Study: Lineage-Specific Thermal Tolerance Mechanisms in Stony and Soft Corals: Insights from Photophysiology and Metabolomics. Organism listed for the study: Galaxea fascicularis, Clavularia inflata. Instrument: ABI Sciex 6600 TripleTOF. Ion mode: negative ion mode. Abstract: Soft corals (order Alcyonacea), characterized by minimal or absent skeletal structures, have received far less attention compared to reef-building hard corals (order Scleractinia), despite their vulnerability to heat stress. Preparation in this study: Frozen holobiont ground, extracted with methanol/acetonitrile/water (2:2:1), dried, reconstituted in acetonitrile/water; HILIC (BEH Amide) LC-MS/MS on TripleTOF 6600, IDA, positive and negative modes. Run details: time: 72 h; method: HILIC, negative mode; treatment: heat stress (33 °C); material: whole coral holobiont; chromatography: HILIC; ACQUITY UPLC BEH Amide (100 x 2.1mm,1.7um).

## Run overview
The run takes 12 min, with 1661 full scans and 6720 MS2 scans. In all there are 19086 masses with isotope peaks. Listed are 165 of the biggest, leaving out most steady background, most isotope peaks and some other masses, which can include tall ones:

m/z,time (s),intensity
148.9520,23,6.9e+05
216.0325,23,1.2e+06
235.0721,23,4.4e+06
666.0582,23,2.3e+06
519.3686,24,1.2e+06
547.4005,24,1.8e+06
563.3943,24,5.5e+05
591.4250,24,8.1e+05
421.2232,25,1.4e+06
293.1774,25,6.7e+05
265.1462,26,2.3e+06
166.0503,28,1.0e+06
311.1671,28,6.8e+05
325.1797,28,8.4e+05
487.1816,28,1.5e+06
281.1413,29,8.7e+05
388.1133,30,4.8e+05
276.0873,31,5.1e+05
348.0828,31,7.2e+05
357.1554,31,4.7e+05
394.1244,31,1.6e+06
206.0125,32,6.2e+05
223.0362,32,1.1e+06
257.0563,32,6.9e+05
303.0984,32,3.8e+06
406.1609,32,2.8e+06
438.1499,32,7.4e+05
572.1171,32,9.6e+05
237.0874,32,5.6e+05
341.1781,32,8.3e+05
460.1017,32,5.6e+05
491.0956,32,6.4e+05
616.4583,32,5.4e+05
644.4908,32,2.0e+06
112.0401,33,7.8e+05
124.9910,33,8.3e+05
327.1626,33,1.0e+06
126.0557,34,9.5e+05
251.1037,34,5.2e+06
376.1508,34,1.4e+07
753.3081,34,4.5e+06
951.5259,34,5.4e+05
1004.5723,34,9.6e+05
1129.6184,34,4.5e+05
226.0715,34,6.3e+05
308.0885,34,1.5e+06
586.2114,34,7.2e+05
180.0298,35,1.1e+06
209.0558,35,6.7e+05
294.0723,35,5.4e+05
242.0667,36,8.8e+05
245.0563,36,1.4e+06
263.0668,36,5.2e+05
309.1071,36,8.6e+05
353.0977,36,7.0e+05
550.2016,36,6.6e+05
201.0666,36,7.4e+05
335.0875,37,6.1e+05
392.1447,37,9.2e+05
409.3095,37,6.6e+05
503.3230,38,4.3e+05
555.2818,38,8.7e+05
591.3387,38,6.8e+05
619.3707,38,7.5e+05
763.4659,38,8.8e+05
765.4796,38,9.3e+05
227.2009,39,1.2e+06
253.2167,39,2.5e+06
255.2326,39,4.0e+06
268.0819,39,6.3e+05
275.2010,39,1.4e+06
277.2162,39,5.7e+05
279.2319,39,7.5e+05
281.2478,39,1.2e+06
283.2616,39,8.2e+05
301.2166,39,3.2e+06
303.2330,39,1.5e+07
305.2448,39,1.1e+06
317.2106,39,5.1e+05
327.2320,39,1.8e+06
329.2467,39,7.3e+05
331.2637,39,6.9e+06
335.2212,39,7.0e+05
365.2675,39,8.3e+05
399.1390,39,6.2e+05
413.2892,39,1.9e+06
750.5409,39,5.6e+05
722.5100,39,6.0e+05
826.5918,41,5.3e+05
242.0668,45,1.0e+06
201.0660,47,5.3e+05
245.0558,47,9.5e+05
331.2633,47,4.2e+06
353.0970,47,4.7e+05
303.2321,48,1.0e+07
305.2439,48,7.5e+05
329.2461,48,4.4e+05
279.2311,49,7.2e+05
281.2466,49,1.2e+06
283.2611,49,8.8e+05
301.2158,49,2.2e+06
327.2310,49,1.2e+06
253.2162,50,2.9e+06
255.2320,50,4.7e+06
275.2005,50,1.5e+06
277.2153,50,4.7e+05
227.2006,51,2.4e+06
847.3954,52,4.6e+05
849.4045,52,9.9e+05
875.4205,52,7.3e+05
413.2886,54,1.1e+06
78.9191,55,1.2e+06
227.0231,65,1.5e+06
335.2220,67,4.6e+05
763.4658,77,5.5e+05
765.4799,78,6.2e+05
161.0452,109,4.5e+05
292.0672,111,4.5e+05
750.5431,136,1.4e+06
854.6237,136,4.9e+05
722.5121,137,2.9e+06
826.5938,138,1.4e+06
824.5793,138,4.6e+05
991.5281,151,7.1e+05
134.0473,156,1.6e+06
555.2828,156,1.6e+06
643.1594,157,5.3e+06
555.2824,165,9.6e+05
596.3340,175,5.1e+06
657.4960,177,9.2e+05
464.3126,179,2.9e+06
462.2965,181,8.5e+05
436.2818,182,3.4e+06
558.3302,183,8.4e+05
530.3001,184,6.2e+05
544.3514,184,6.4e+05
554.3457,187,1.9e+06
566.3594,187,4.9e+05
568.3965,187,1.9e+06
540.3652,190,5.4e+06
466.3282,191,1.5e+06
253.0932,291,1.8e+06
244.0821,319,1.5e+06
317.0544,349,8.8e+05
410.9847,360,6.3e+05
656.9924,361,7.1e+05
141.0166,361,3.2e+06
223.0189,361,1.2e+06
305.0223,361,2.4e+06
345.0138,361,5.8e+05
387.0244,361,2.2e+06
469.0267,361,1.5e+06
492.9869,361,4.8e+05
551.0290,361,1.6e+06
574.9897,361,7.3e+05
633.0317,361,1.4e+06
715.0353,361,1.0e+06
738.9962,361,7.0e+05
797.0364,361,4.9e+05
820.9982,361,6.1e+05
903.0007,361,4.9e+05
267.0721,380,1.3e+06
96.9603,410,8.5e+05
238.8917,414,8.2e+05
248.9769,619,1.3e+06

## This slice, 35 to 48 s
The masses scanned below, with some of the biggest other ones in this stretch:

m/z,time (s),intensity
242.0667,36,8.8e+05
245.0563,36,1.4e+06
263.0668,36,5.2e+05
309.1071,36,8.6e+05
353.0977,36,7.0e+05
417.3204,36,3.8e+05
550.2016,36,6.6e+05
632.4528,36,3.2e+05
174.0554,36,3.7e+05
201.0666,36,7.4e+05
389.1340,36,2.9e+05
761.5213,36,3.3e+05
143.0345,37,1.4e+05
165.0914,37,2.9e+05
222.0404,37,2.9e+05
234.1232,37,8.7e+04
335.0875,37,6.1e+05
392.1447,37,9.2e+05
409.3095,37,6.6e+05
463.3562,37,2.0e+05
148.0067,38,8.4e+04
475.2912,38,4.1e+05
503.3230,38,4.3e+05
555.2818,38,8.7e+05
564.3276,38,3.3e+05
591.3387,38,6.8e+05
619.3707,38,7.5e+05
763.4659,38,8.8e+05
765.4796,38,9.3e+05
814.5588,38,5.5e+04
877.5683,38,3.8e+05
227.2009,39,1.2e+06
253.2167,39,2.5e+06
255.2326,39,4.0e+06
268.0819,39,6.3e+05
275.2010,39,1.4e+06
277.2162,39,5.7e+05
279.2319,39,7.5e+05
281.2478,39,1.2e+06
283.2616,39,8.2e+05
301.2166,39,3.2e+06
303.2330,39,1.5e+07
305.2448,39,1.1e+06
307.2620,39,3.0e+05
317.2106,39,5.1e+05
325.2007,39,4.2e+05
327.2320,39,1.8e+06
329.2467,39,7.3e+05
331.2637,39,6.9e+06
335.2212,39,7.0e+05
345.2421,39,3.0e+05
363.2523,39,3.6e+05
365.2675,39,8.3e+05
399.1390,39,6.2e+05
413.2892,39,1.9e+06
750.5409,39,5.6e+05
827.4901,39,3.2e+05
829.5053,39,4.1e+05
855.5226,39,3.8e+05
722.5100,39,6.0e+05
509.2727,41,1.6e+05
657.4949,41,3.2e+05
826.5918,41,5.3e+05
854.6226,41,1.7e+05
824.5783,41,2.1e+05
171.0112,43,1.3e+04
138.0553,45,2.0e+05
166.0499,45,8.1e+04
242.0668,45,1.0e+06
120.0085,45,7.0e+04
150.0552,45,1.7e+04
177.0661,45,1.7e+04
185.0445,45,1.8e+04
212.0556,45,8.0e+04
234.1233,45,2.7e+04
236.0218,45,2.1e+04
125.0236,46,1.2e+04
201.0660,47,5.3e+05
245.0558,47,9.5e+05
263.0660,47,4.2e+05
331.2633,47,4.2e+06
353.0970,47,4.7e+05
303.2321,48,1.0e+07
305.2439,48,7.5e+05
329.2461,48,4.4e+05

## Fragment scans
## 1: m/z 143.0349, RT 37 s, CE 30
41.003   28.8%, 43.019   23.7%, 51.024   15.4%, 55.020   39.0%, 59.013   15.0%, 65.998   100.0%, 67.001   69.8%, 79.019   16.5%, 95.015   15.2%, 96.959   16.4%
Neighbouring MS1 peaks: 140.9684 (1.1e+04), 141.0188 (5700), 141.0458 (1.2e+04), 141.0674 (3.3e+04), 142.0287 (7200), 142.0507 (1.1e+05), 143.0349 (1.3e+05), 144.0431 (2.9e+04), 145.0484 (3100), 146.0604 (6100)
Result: Best ion formula, uncertain: C6H7O4-. A better scan would help confirm this. Some main peaks are unassigned, so the spectrum may be mixed.

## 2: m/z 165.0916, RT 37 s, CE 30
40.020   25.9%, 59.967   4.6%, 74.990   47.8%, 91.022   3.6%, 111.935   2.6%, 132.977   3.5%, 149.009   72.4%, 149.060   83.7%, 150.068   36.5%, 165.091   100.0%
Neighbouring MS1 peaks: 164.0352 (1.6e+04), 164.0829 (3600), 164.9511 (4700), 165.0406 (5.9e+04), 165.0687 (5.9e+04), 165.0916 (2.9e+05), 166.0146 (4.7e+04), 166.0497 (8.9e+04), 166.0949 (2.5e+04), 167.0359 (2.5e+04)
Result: Likely formula C10H14O2 ([M-H]-, ion C10H13O2-).

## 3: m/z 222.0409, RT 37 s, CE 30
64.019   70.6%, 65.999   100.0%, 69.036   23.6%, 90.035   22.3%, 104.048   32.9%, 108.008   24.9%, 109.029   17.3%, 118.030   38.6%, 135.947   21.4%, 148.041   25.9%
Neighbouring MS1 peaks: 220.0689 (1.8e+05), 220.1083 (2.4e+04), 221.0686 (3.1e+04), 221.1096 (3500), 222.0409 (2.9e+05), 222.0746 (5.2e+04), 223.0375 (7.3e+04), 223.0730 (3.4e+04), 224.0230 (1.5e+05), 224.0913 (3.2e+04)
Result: Best ion formula, uncertain: C10H8NO5-.
Fragment ions:
- 64.019 C4H2N-
- 65.999 C3NO-
- 69.036 C4H5O-
- 90.035 C6H4N-
- 109.029 C6H5O2-
- 118.030 C7H4NO-
- 148.041 C8H6NO2- loss of C2H2O3

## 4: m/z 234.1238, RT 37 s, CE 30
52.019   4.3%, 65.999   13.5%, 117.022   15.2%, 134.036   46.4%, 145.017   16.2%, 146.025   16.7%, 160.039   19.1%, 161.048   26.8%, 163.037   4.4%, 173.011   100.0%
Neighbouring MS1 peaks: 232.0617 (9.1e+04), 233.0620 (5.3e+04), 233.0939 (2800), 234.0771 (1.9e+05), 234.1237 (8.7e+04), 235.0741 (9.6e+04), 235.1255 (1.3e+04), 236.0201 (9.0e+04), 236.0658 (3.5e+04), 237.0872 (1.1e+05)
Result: Likely formula C12H17N3O2 ([M-H]-, ion C12H16N3O2-). A better scan would help confirm this. The spectrum may be mixed.
Fragment ions:
- 52.019 C3H2N-
- 65.999 C3NO-
- 134.036 C6H4N3O-
- 160.039 C9H6NO2- loss of C3H10N2

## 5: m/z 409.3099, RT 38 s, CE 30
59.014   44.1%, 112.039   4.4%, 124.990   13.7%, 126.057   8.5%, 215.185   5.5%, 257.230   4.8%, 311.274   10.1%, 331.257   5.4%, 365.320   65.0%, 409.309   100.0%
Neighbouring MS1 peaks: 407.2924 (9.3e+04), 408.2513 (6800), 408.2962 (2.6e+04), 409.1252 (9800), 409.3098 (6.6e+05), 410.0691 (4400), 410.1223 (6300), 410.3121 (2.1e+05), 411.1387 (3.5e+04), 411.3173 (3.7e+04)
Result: Tentatively the lipid FA 28:7 (C28H42O2, [M-H]-).
Fragment ions:
- 59.014 C2H3O2-
- 257.230 C19H29-
- 311.274 C23H35- loss of C5H6O2
- 365.320 C27H41- loss of CO2
- 409.309 C28H41O2- precursor

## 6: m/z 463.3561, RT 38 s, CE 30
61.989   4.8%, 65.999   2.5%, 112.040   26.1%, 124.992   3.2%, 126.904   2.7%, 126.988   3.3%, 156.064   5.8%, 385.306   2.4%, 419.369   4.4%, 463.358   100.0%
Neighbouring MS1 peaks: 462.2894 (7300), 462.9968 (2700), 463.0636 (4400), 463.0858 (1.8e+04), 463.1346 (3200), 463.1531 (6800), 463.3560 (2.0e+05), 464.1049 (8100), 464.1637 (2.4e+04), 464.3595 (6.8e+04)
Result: Best ion formula, uncertain: C32H47O2-. A better scan would help confirm this.

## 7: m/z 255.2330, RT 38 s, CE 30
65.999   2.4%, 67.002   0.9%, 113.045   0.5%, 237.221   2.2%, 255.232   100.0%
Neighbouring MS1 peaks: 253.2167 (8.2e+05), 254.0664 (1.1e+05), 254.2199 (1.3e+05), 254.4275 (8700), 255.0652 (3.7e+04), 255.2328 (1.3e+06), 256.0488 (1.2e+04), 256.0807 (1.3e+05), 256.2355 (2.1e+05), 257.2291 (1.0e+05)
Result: The ion is C16H31O2-. A better scan would help confirm this.

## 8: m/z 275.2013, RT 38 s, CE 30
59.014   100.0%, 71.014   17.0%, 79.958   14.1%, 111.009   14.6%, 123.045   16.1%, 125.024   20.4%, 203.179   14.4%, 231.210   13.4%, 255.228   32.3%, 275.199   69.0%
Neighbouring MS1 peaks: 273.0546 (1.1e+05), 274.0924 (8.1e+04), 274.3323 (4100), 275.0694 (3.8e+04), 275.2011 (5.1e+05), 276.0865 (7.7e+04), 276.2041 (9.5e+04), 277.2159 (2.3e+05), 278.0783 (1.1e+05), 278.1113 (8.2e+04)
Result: Best ion formula, uncertain: C18H27O2-.
Fragment ions:
- 59.014 C2H3O2-
- 71.014 C3H3O2-
- 123.045 C7H7O2-
- 203.179 C15H23- loss of C3H4O2
- 231.210 C17H27- loss of CO2
- 275.199 C18H27O2- precursor

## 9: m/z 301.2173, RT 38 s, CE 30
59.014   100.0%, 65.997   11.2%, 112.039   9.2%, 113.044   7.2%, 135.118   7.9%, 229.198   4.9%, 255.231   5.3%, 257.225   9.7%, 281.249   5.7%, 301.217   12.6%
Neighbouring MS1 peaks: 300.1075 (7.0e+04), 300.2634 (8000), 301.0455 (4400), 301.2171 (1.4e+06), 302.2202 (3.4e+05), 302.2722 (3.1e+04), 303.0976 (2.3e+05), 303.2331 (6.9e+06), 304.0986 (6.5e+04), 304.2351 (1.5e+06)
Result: Tentatively the lipid FA 20:5 (C20H30O2, [M-H]-).
Fragment ions:
- 59.014 C2H3O2-
- 135.118 C10H15-
- 229.198 C17H25- loss of C3H4O2
- 257.225 C19H29- loss of CO2
- 301.217 C20H29O2- precursor

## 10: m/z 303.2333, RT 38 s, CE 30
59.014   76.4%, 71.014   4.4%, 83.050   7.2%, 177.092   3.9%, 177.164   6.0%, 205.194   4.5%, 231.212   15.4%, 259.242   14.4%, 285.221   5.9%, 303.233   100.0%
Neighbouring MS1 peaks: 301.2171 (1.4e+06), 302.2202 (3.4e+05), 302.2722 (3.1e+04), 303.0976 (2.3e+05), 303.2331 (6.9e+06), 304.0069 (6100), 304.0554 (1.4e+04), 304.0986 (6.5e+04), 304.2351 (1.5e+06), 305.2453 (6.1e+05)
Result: The ion is C20H31O2-. Class: Fatty Acyls. May be an in-source fragment.
Fragment ions:
- 59.014 C2H3O2-
- 71.014 C3H3O2-
- 83.050 C5H7O-
- 177.092 C11H13O2-
- 177.164 C13H21-
- 205.194 C15H25- loss of C5H6O2
- 231.212 C17H27- loss of C3H4O2
- 259.242 C19H31- loss of CO2
- 285.221 C20H29O- loss of H2O
- 303.233 C20H31O2- precursor

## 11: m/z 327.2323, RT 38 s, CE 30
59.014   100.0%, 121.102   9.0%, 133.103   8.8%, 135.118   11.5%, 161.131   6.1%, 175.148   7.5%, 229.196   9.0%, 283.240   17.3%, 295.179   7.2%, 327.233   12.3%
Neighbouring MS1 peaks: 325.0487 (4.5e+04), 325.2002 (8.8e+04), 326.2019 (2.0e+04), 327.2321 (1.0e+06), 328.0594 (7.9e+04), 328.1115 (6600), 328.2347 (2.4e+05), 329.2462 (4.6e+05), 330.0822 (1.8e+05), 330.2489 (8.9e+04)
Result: Tentatively the lipid FA 22:6 (C22H32O2, [M-H]-).
Fragment ions:
- 59.014 C2H3O2-
- 121.102 C9H13-
- 133.103 C10H13-
- 135.118 C10H15-
- 175.148 C13H19-
- 229.196 C17H25- loss of C5H6O2
- 283.240 C21H31- loss of CO2
- 327.233 C22H31O2- precursor

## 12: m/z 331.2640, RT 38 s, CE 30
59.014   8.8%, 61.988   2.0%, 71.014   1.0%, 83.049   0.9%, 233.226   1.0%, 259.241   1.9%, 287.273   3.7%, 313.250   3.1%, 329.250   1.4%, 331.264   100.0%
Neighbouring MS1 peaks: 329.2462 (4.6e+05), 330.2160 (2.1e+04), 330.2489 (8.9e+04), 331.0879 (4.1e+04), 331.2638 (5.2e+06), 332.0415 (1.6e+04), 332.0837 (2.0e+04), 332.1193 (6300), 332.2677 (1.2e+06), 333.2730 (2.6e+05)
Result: The ion is C22H35O2-. Class: Fatty Acyls.
Fragment ions:
- 59.014 C2H3O2-
- 71.014 C3H3O2-
- 83.049 C5H7O-
- 233.226 C17H29- loss of C5H6O2
- 259.241 C19H31- loss of C3H4O2
- 287.273 C21H35- loss of CO2
- 313.250 C22H33O- loss of H2O
- 331.264 C22H35O2- precursor

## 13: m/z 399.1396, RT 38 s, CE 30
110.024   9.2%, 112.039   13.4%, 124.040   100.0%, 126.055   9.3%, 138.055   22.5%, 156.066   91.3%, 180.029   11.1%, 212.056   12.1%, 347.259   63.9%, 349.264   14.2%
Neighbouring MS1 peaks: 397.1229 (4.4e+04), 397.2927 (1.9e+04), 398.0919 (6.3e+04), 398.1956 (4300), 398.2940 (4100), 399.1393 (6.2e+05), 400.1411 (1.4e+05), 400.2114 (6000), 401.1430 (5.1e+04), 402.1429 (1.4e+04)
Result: Likely magnesium adduct ion: MgC16H25NO9-.

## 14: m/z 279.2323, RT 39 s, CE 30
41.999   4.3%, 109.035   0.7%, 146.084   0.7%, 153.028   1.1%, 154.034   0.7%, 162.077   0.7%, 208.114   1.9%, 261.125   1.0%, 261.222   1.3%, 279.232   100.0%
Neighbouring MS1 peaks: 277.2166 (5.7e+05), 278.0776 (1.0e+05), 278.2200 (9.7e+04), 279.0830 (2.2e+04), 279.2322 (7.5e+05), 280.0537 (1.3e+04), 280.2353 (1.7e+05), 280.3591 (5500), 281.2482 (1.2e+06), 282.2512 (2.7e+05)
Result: Best ion formula, uncertain: C18H31O2-. A better scan would help confirm this.

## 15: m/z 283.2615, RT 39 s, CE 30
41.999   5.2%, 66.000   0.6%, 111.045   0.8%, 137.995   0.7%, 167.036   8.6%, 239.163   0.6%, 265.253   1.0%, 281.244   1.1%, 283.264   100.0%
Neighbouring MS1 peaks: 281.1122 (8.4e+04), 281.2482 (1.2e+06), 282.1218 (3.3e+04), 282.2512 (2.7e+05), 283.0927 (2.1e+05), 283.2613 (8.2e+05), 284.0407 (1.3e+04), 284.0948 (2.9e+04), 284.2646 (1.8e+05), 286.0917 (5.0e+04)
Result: The ion is C18H35O2-.

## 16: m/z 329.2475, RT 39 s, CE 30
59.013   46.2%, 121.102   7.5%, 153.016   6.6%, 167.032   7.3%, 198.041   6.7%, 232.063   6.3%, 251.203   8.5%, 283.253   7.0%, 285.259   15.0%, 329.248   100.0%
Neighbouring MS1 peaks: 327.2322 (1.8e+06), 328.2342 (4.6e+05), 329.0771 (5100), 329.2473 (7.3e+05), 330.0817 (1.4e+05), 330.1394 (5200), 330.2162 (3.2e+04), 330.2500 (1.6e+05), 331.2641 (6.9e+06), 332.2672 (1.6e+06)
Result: Tentatively the lipid FA 22:5 (C22H34O2, [M-H]-).
Fragment ions:
- 59.013 C2H3O2-
- 121.102 C9H13-
- 251.203 C16H27O2- loss of C6H6
- 285.259 C21H33- loss of CO2
- 329.248 C22H33O2- precursor

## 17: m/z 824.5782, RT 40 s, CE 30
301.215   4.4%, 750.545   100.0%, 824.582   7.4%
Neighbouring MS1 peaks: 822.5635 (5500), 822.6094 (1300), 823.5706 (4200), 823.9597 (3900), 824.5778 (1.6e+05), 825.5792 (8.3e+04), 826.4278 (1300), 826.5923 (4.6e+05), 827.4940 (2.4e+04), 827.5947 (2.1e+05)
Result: The ion is C46H83NO9P-. Class: Glycerophospholipids.
Fragment ions:
- 301.215 C20H29O2-
- 824.582 C46H83NO9P- precursor

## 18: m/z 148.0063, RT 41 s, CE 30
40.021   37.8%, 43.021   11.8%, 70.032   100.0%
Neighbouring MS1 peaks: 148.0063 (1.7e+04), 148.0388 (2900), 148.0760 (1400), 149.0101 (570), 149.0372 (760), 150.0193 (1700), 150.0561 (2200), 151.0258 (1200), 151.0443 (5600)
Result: Likely formula C4H7NO3S ([M-H]-, ion C4H6NO3S-).
Fragment ions:
- 40.021 C2H2N-
- 70.032 C3H4NO- loss of CH2O2S

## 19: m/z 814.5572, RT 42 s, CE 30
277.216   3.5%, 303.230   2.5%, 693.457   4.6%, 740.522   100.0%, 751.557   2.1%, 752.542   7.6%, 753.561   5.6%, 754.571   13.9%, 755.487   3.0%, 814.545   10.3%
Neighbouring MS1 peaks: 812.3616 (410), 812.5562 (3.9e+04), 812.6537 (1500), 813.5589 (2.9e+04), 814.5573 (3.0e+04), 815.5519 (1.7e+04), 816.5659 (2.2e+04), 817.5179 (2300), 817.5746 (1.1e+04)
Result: Likely formula C42H78NO8P ([M+CH3COO]-, ion C44H81NO10P-). Class: Glycerophospholipids.
Fragment ions:
- 740.522 C41H75NO8P- loss of C3H6O2

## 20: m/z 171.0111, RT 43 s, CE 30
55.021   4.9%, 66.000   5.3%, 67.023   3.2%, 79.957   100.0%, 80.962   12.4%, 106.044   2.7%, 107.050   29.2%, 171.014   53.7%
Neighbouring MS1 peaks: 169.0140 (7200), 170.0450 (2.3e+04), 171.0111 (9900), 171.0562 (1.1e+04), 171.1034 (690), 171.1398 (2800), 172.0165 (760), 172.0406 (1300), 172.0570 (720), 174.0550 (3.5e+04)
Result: Likely formula C7H8O3S ([M-H]-, ion C7H7O3S-).
Fragment ions:
- 55.021 C3H3O-
- 107.050 C7H7O- loss of O2S
- 171.014 C7H7O3S- precursor
Ranked candidates for C7H8O3S [M-H]-:
- p-Toluenesulfonic acid, Cc1ccc(S(=O)(=O)O)cc1, p=0.21
- 2-Methylbenzenesulfonic acid, Cc1ccccc1S(=O)(=O)O, p=0.05
- other, p=0.74

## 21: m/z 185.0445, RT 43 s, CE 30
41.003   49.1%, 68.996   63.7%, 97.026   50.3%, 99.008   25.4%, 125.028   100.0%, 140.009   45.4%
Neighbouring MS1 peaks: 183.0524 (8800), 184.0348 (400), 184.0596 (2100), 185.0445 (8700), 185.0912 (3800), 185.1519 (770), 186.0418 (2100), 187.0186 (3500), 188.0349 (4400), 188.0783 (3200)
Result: Likely formula C8H10O5 ([M-H]-, ion C8H9O5-). Some main peaks are unassigned, so the spectrum may be mixed.

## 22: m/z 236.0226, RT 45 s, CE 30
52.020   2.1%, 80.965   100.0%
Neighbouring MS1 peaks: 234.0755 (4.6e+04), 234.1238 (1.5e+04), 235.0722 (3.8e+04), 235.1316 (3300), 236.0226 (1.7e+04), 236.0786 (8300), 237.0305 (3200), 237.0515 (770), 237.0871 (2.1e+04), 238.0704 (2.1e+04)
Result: Best ion formula, uncertain: C7H10NO6S-. A better scan would help confirm this.
Fragment ions:
- 80.965 HO3S-

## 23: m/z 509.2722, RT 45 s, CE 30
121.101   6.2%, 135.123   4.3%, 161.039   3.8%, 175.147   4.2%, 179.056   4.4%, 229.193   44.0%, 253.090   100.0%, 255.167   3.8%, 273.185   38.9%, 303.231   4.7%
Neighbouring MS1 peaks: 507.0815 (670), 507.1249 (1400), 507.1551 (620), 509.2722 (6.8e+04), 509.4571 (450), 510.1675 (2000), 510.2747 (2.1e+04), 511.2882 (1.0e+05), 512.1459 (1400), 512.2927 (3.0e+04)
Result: Probably MGMG 18:5, C27H42O9, as [M-H]-.
Fragment ions:
- 121.101 C9H13-
- 179.056 C6H11O6-
- 253.090 C9H17O8-
- 273.185 C18H25O2-
- 303.231 C20H31O2-

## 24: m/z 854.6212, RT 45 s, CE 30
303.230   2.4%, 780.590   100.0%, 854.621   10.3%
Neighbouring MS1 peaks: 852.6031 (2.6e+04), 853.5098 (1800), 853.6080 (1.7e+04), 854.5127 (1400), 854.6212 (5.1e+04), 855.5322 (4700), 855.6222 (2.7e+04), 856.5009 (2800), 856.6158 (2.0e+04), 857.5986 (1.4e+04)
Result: Likely formula C46H86NO7P ([M+CH3COO]-, ion C48H89NO9P-). Class: Glycerophospholipids. A better scan would help confirm this.
Fragment ions:
- 780.590 C45H83NO7P- loss of C3H6O2
- 854.621 C48H89NO9P- precursor

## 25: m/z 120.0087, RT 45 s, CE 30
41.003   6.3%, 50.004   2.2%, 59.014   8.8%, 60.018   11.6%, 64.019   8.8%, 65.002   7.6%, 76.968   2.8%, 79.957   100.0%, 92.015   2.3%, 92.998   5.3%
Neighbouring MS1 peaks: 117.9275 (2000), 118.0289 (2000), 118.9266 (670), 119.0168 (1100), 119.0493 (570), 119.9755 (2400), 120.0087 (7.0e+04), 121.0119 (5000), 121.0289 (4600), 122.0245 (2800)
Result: Best ion formula, uncertain: C6H2NO2-. Some main peaks are unassigned, so the spectrum may be mixed.

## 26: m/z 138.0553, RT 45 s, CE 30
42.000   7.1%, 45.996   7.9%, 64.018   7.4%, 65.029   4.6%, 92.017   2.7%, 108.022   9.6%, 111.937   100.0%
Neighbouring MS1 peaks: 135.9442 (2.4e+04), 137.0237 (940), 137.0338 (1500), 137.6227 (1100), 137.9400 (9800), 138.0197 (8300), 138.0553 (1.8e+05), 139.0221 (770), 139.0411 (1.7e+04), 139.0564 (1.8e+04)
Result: Best ion formula, uncertain: C7H8NO2-. A better scan would help confirm this. Some main peaks are unassigned, so the spectrum may be mixed.

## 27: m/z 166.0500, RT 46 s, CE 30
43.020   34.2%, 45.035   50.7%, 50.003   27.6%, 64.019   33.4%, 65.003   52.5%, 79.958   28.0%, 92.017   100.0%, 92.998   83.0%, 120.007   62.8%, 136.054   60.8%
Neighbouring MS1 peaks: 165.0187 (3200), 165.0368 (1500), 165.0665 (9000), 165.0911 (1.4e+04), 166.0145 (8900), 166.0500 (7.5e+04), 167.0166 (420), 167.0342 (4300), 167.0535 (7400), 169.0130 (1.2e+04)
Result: The ion is C8H8NO3-.
Fragment ions:
- 43.020 C2H3O-
- 45.035 C2H5O-
- 50.003 C3N-
- 64.019 C4H2N-
- 65.003 C4HO-

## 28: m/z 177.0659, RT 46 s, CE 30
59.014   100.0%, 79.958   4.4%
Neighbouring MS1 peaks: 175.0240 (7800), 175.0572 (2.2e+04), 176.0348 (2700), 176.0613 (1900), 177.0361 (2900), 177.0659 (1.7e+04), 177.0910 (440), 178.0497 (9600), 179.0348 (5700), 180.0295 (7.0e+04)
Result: Best ion formula, uncertain: C9H9N2O2-.
Fragment ions:
- 59.014 C2H3O2-

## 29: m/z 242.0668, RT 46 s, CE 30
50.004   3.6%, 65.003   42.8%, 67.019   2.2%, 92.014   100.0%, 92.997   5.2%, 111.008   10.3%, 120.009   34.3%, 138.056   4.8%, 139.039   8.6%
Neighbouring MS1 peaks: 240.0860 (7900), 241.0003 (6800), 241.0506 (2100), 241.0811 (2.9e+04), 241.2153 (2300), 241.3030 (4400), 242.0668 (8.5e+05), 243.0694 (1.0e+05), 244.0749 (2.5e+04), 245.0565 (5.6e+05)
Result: Likely formula C10H13NO6 ([M-H]-, ion C10H12NO6-).
Fragment ions:
- 65.003 C4HO-
- 111.008 C5H3O3-
- 138.056 C7H8NO2-
- 139.039 C7H7O3-

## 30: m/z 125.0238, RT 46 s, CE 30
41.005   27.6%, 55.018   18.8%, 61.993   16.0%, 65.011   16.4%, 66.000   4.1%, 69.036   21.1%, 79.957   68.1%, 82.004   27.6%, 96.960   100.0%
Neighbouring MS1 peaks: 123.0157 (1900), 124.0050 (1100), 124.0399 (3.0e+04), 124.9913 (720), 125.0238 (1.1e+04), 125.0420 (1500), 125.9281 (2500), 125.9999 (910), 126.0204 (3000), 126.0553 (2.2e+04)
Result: Best ion formula, uncertain: C6H5O3-. Another ion of the same compound would help confirm this. Some main peaks are unassigned, so the spectrum may be mixed.

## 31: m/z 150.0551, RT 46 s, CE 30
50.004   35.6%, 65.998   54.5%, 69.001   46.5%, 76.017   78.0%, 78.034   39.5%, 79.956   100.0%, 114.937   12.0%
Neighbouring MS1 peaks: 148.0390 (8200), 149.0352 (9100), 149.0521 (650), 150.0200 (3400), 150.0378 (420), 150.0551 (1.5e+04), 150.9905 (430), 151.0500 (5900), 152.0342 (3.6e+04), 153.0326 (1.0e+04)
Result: Best ion formula, uncertain: C8H8NO2-. A better scan would help confirm this. Some main peaks are unassigned, so the spectrum may be mixed.

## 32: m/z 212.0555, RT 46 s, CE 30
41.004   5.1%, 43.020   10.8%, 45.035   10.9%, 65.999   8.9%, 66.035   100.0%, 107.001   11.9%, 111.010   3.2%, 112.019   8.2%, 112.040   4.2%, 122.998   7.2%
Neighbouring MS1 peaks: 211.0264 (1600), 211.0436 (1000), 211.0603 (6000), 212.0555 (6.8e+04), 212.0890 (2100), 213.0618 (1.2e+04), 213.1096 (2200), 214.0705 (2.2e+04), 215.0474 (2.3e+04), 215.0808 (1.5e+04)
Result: The ion is C9H10NO5-.
Fragment ions:
- 41.004 C2HO-
- 43.020 C2H3O-
- 45.035 C2H5O-
- 65.999 C3NO-
- 66.035 C4H4N-
- 112.040 C5H6NO2-

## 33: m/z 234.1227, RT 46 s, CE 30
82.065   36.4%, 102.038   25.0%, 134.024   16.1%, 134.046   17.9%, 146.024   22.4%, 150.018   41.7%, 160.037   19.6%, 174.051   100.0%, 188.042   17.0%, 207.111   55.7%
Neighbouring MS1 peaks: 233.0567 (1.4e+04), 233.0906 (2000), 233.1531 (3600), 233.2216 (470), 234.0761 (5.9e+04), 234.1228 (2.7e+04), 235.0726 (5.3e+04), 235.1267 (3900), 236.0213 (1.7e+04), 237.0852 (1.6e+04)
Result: Best ion formula, uncertain: C12H16N3O2-. A better scan would help confirm this. Some main peaks are unassigned, so the spectrum may be mixed. The spectrum may be mixed.

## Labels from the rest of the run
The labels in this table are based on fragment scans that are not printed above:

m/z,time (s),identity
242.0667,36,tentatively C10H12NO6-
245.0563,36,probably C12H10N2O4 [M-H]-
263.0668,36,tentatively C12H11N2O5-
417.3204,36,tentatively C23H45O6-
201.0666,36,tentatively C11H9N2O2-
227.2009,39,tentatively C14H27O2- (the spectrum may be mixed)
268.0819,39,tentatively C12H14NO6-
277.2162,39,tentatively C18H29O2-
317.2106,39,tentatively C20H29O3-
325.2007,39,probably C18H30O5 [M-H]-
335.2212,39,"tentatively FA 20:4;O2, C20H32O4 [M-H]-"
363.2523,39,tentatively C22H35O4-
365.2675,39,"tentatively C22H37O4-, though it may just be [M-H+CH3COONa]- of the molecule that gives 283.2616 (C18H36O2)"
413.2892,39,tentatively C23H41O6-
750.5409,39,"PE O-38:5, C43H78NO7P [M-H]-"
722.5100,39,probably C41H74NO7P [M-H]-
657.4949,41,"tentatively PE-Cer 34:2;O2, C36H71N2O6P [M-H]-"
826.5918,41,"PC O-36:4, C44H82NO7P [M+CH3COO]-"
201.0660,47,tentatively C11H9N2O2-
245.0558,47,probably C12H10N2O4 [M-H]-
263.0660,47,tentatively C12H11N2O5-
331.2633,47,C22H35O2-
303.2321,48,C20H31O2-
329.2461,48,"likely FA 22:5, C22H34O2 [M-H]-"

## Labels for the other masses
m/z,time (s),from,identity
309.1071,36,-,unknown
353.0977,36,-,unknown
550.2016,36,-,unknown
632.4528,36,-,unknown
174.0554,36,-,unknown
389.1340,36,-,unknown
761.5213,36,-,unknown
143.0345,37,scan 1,tentatively C6H7O4- (the spectrum may be mixed)
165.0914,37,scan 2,probably C10H14O2 [M-H]-
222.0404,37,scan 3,tentatively C10H8NO5-
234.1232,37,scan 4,probably C12H17N3O2 [M-H]- (the spectrum may be mixed)
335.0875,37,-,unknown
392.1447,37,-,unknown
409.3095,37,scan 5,"tentatively FA 28:7, C28H42O2 [M-H]-"
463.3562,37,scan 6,tentatively C32H47O2-
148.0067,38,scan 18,probably C4H7NO3S [M-H]-
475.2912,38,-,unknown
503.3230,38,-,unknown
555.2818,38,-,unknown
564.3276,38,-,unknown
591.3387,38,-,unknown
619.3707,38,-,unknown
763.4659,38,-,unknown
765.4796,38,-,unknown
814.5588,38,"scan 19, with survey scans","probably an isotope peak of 812.5538, and not the ion that its scan alone suggests"
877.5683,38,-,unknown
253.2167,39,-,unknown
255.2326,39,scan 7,probably C16H31O2-
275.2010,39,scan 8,tentatively C18H27O2-
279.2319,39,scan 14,tentatively C18H31O2-
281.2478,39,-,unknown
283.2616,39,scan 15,"probably C18H35O2-, which with 305.2448 fits [M-H]- of C18H36O2"
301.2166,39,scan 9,"tentatively FA 20:5, C20H30O2 [M-H]-"
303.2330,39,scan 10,C20H31O2-
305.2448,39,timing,probably [M+Na-2H]- of the molecule that gives 283.2616 (C18H36O2)
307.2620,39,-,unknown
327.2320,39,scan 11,"tentatively FA 22:6, C22H32O2 [M-H]-"
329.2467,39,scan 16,"tentatively FA 22:5, C22H34O2 [M-H]-"
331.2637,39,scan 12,C22H35O2-
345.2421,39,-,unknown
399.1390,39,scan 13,probably a magnesium adduct ion
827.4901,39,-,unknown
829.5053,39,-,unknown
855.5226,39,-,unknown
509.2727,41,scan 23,"likely MGMG 18:5, C27H42O9 [M-H]-"
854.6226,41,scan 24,probably C46H86NO7P [M+CH3COO]-
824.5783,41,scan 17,C46H83NO9P-
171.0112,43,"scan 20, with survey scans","probably an isotope peak of 169.0133, and not the ion that its scan alone suggests"
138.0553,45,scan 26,tentatively C7H8NO2- (the spectrum may be mixed)
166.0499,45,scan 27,C8H8NO3-
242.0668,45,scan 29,probably C10H13NO6 [M-H]-
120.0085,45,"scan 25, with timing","C6H2NO2-, probably an in-source fragment of the molecule that gives 242.0668 (C10H13NO6)"
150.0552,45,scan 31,tentatively C8H8NO2- (the spectrum may be mixed)
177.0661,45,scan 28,tentatively C9H9N2O2-
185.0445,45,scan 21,probably C8H10O5 [M-H]- (the spectrum may be mixed)
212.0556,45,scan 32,C9H10NO5-
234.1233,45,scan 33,tentatively C12H16N3O2- (the spectrum may be mixed)
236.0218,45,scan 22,tentatively C7H10NO6S-
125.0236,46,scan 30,tentatively C6H5O3- (the spectrum may be mixed)
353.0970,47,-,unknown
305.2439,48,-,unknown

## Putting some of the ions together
- At 39 s, 2 masses probably come from one molecule, C18H36O2: 283.2616 [M-H]- and 305.2448 [M+Na-2H]-.
- At 45 s, 2 masses probably come from one molecule, C10H13NO6: 242.0668 [M-H]- and 120.0085 fragment.